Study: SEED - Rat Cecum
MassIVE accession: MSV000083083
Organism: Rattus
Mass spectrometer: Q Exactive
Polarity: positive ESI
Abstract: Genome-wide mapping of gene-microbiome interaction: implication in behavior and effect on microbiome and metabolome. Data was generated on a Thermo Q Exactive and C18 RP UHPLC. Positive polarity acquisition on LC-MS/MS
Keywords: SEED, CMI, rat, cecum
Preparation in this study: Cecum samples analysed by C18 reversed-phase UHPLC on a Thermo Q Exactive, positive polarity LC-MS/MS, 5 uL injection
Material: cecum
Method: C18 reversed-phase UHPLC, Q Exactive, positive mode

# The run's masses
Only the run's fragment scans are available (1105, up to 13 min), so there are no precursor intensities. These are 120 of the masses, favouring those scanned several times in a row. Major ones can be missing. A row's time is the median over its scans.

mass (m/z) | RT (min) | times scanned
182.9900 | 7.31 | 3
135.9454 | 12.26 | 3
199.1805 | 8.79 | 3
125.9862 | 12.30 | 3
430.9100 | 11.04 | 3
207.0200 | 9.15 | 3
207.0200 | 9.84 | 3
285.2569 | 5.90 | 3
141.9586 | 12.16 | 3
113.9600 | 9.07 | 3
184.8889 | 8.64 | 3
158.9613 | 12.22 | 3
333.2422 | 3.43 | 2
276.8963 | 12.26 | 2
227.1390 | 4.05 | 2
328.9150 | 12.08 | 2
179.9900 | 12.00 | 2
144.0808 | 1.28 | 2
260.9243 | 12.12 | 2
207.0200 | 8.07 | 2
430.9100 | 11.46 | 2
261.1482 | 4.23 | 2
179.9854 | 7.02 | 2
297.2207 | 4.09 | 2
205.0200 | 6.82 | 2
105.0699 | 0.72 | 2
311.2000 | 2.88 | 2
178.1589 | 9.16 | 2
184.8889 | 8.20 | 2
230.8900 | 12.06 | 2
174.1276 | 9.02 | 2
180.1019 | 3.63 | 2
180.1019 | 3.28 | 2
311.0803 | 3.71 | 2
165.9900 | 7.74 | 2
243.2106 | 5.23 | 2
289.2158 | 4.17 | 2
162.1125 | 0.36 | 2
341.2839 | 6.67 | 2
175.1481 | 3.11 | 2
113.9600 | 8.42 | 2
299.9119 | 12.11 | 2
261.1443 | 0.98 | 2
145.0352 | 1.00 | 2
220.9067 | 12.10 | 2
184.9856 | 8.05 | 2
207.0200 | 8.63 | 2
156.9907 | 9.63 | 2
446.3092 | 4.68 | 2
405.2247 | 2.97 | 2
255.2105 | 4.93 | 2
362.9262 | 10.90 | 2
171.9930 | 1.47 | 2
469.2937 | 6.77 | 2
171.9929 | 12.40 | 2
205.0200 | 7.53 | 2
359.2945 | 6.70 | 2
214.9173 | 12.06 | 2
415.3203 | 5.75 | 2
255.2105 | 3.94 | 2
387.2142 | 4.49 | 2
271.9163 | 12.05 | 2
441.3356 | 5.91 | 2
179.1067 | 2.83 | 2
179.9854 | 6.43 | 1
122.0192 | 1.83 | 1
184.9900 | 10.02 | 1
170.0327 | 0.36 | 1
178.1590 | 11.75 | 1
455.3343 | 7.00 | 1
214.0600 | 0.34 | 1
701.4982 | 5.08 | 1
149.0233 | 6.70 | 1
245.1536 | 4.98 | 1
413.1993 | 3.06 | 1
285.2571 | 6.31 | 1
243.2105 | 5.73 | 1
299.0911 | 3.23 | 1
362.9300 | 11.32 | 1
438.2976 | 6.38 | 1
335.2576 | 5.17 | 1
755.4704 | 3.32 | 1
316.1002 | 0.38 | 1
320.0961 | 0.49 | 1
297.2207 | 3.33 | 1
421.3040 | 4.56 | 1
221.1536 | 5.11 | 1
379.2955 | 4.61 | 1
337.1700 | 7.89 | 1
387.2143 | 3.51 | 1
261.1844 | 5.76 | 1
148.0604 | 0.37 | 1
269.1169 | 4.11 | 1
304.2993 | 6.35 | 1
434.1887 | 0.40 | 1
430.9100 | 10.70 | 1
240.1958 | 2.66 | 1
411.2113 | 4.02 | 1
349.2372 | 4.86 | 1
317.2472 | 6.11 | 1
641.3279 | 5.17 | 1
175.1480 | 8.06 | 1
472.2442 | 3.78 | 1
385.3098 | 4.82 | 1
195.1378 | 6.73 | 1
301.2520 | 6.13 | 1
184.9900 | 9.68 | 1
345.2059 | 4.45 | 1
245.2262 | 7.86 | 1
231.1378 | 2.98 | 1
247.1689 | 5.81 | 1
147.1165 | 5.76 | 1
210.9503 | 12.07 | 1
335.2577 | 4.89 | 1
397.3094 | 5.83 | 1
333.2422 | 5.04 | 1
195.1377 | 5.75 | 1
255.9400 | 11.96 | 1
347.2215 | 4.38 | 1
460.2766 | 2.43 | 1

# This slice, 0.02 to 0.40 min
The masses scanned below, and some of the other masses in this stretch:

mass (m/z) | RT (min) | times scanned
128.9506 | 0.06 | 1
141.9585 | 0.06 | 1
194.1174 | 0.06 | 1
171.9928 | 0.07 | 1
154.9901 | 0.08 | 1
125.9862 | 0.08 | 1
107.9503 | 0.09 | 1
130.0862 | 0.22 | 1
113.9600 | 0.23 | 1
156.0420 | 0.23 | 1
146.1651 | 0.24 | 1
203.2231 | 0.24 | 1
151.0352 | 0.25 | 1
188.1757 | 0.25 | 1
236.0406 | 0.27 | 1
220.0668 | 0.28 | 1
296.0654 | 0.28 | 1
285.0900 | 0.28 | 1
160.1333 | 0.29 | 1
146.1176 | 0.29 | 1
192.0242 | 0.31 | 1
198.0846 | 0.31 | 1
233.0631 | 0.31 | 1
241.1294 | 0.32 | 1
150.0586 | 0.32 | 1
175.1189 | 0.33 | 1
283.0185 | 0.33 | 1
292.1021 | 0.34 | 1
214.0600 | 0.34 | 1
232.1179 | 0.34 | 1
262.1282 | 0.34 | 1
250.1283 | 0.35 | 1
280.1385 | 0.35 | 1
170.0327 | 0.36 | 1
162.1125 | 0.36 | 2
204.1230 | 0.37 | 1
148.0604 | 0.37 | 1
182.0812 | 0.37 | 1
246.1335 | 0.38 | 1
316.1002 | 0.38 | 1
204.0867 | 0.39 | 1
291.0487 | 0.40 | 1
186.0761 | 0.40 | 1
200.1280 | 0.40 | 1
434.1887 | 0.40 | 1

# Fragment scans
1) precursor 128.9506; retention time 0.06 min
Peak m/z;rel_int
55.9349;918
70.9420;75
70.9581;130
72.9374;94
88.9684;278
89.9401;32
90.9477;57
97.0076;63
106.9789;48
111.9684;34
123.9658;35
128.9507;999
Likely inorganic or metal-containing ion. Confidence 0.80.

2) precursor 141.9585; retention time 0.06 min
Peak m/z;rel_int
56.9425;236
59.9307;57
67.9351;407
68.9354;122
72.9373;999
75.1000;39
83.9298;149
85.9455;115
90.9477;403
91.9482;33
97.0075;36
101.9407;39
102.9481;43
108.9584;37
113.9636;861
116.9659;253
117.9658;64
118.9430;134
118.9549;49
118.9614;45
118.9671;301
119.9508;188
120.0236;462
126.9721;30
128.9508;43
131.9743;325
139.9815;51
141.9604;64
Likely inorganic or metal-containing ion. Confidence 0.80.

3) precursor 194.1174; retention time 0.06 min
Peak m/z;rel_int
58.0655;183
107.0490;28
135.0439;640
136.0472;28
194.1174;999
Precursor loses C3H9N to 135.0439. Fragment formulas: 135.0439 C8H7O2+, 107.0490 C7H7O+, 58.0655 C3H8N+. Tentatively (4-carboxyphenyl)methyl-trimethylazanium, C[N+](C)(C)Cc1ccc(C(=O)O)cc1 (C11H16NO2, [M]+). Confidence 0.58.
Chance of each structure for C11H16NO2 [M]+: (4-carboxyphenyl)methyl-trimethylazanium, C[N+](C)(C)Cc1ccc(C(=O)O)cc1: 0.58; (3-carboxyphenyl)methyl-trimethylazanium, C[N+](C)(C)Cc1cccc(C(=O)O)c1: 0.06; other: 0.36

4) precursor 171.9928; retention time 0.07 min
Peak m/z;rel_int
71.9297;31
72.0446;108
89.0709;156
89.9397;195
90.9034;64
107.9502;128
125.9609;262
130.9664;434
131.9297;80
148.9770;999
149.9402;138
Likely inorganic or metal-containing ion. Confidence 0.80.

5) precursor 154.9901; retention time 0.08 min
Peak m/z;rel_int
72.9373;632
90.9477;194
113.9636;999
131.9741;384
Likely inorganic or metal-containing ion. Confidence 0.80.

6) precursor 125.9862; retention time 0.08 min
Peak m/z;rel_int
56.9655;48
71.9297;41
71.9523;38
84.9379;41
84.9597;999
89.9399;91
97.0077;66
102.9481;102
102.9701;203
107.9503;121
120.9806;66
Likely inorganic or metal-containing ion. Confidence 0.80.

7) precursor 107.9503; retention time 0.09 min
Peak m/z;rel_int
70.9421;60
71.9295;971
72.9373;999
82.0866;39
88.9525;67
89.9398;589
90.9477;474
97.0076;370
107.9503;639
Likely inorganic or metal-containing ion. Confidence 0.80.

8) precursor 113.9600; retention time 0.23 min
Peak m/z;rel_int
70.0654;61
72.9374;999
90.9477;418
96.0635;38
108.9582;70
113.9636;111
Likely inorganic or metal-containing ion. Confidence 0.80.

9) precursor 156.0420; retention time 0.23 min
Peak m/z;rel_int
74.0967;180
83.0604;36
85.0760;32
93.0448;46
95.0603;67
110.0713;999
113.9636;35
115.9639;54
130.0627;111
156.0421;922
Likely inorganic or metal-containing ion. A better scan would help confirm this. Confidence 0.78.

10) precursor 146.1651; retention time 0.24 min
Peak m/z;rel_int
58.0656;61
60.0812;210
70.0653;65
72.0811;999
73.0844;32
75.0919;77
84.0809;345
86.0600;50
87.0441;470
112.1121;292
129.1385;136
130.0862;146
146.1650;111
Precursor loses NH3 to 129.1385. Fragments: 129.1385 C7H17N2+, 72.0811 C4H10N+, 60.0812 C3H10N+. [M+H]+ of C7H19N3, probably spermidine, NCCCCNCCCN. Confidence 0.90. Likely class: Organonitrogen compounds.
Chance of each structure for C7H19N3 [M+H]+: spermidine, NCCCCNCCCN: 0.90; other: 0.10

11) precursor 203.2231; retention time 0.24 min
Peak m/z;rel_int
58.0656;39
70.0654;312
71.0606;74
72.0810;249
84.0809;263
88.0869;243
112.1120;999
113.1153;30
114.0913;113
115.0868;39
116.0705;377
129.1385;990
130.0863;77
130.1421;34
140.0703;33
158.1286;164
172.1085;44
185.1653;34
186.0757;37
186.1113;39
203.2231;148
[M+H]+ of C10H26N4, probably Spermine, NCCCNCCCCNCCCN. Confidence 0.85. Likely class: Organonitrogen compounds.
Chance of each structure for C10H26N4 [M+H]+: Spermine, NCCCNCCCCNCCCN: 0.85; other: 0.15

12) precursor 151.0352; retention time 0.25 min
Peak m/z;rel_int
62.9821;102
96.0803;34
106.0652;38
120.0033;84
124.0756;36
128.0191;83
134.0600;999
Likely magnesium adduct ion: MgC5H7N2O2+. A better scan would help confirm this. Confidence 0.77.

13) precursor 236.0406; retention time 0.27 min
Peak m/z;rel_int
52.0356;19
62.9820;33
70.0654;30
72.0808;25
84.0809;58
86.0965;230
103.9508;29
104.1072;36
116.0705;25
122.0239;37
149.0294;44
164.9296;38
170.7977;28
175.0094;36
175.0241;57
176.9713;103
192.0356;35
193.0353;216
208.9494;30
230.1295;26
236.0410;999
Precursor loses HNCO to 193.0353. Best ion formula, uncertain: C6H12KN3NaO3+. This ion alone may not settle the call. Confidence 0.82.

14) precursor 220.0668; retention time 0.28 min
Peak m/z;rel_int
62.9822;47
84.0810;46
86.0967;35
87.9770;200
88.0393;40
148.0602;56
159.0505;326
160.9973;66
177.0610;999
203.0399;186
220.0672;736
Precursor loses NH3 to 203.0399, HNCO to 177.0610.

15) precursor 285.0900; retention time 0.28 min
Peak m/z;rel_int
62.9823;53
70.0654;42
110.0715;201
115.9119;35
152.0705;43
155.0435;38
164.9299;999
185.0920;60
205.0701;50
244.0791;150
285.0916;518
Best ion formula, uncertain: C12H17N2O4S+. This spectrum alone may not be enough to confirm it. Some main peaks are unassigned, so the spectrum may be mixed.

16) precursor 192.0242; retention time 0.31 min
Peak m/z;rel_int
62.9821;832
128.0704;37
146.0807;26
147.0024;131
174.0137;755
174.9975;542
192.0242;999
Precursor loses NH3 to 174.9975, H2O to 174.0137, CH3NO to 147.0024, C5H7NO3 to 62.9821.

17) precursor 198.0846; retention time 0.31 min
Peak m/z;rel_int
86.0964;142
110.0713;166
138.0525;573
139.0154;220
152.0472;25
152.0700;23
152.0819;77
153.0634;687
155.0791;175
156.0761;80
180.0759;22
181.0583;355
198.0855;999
Fragments: 181.0583 C6H10N2NaO3+, 153.0634 C5H10N2NaO2+, 138.0525 C5H9NNaO2+. Level 3: C6H13N3O3 | [M+Na]+ | Citrulline or isomer | N=C(O)NCCCC(N)C(=O)O. Compound class: Organic acids and derivatives / Carboxylic acids and derivatives.

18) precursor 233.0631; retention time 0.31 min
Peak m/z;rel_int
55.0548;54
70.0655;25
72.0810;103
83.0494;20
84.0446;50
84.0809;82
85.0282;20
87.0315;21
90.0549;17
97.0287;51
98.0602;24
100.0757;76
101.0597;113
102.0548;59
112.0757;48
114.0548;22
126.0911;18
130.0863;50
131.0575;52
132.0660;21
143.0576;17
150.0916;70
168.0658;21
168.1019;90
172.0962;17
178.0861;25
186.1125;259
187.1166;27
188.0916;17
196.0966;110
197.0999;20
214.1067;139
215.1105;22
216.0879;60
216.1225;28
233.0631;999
Low-mass fragments fit 102.0548 C4H8NO2+, 101.0597 C5H9O2+, 97.0287 C5H5O2+, 84.0446 C4H6NO+, 55.0548 C4H7+. Often a marker: 84.0446 (glutamate or glutamine fragment); isomers are possible.

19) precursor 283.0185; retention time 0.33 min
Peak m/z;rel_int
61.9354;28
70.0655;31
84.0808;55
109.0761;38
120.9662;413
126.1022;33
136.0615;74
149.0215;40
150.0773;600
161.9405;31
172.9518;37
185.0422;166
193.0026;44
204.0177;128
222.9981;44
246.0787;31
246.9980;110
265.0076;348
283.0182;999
Precursor loses H2O to 265.0076, 2 H2O to 246.9980, H3PO4 to 185.0422, C6H10O5 to 120.9662. Fragments: 265.0076 C6H11NaO8P+, 222.9981 C4H9NaO7P+, 185.0422 C6H10NaO5+. Likely formula C6H13O9P ([M+Na]+, ion C6H13NaO9P+).

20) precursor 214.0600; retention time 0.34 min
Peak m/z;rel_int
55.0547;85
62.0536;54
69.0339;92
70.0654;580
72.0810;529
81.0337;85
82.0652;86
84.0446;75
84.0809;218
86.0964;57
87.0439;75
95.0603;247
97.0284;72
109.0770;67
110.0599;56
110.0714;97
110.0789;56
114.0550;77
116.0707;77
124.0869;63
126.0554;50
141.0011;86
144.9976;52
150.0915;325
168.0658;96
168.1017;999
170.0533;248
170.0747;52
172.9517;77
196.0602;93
Low-mass fragments fit 168.0658 C8H10NO3+, 110.0714 C5H8N3+, 95.0603 C5H7N2+, 82.0652 C5H8N+, 69.0339 C4H5O+.

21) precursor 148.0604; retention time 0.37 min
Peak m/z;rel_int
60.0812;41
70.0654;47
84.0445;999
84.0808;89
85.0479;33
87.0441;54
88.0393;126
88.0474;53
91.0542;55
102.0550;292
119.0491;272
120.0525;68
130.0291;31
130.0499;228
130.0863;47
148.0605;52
The precursor loses H2O (water) to 130.0499, CH2O2 (formic acid (or H2O + CO)) to 102.0550. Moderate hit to glutamic acid, NC(CCC(=O)O)C(=O)O; C5H9NO4 as [M+H]+. The formula is firmer than the structure. Compound class: Organic acids and derivatives / Carboxylic acids and derivatives.

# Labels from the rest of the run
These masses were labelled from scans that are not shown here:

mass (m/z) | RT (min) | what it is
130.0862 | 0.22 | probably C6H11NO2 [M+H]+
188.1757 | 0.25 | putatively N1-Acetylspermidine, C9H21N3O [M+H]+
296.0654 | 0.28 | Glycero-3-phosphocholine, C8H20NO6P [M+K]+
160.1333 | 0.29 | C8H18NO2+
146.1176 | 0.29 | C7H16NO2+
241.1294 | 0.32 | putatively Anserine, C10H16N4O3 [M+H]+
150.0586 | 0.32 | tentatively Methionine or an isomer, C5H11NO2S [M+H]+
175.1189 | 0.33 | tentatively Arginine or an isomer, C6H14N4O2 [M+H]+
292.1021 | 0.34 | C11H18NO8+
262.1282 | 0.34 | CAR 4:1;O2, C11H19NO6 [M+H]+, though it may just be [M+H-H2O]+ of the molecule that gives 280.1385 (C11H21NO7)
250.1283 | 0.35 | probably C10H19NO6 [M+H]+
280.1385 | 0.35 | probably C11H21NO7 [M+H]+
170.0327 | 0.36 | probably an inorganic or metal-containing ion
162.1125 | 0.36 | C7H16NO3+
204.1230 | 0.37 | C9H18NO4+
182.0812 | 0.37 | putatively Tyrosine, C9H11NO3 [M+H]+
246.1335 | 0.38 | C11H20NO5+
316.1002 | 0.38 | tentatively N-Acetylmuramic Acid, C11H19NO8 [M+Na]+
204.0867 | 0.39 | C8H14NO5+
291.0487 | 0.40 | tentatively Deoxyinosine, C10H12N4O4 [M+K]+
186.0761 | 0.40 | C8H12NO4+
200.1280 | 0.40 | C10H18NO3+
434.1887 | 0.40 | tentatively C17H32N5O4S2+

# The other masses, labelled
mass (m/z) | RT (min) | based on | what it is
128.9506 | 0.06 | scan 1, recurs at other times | probably an inorganic or metal-containing ion (perhaps background, or a peak's tail)
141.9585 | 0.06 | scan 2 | probably an inorganic or metal-containing ion
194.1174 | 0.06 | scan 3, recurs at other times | tentatively (4-carboxyphenyl)methyl-trimethylazanium, C11H16NO2 [M]+, usually a lab contaminant (perhaps background, or a peak's tail)
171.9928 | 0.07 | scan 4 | probably an inorganic or metal-containing ion
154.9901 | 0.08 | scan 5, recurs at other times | probably an inorganic or metal-containing ion (perhaps background, or a peak's tail)
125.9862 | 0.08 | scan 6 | probably an inorganic or metal-containing ion
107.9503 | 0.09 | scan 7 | probably an inorganic or metal-containing ion
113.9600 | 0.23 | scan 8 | probably an inorganic or metal-containing ion
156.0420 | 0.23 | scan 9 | probably an inorganic or metal-containing ion
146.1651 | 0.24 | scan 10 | likely spermidine, C7H19N3 [M+H]+
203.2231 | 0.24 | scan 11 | likely Spermine, C10H26N4 [M+H]+
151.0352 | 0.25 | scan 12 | probably a magnesium adduct ion
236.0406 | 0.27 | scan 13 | tentatively C6H12KN3NaO3+
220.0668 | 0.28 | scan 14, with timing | probably [M+2Na-H]+ of the molecule that gives 198.0846 (tentatively Citrulline or an isomer)
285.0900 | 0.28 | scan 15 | tentatively C12H17N2O4S+ (the spectrum may be mixed)
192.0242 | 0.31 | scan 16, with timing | probably [M+2Na-H]+ of the molecule that gives 148.0604 (tentatively glutamic acid or an isomer)
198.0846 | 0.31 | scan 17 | tentatively Citrulline or an isomer, C6H13N3O3 [M+Na]+
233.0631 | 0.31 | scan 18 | unassigned
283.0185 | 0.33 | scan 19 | probably C6H13O9P [M+Na]+
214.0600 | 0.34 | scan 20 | unassigned
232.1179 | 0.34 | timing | probably [M+H-H2O]+ of the molecule that gives 250.1283 (C10H19NO6)
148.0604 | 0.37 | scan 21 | tentatively glutamic acid or an isomer, C5H9NO4 [M+H]+

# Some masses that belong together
- At 0.31 min, 2 masses probably come from one molecule, tentatively Citrulline or an isomer (C6H13N3O3): 198.0846 [M+Na]+ and 220.0668 [M+2Na-H]+.
- At 0.35 min, 2 masses probably come from one molecule, C10H19NO6: 250.1283 [M+H]+ and 232.1179 [M+H-H2O]+.
- At 0.37 min, 2 masses probably come from one molecule, tentatively glutamic acid or an isomer (C5H9NO4): 148.0604 [M+H]+ and 192.0242 [M+2Na-H]+.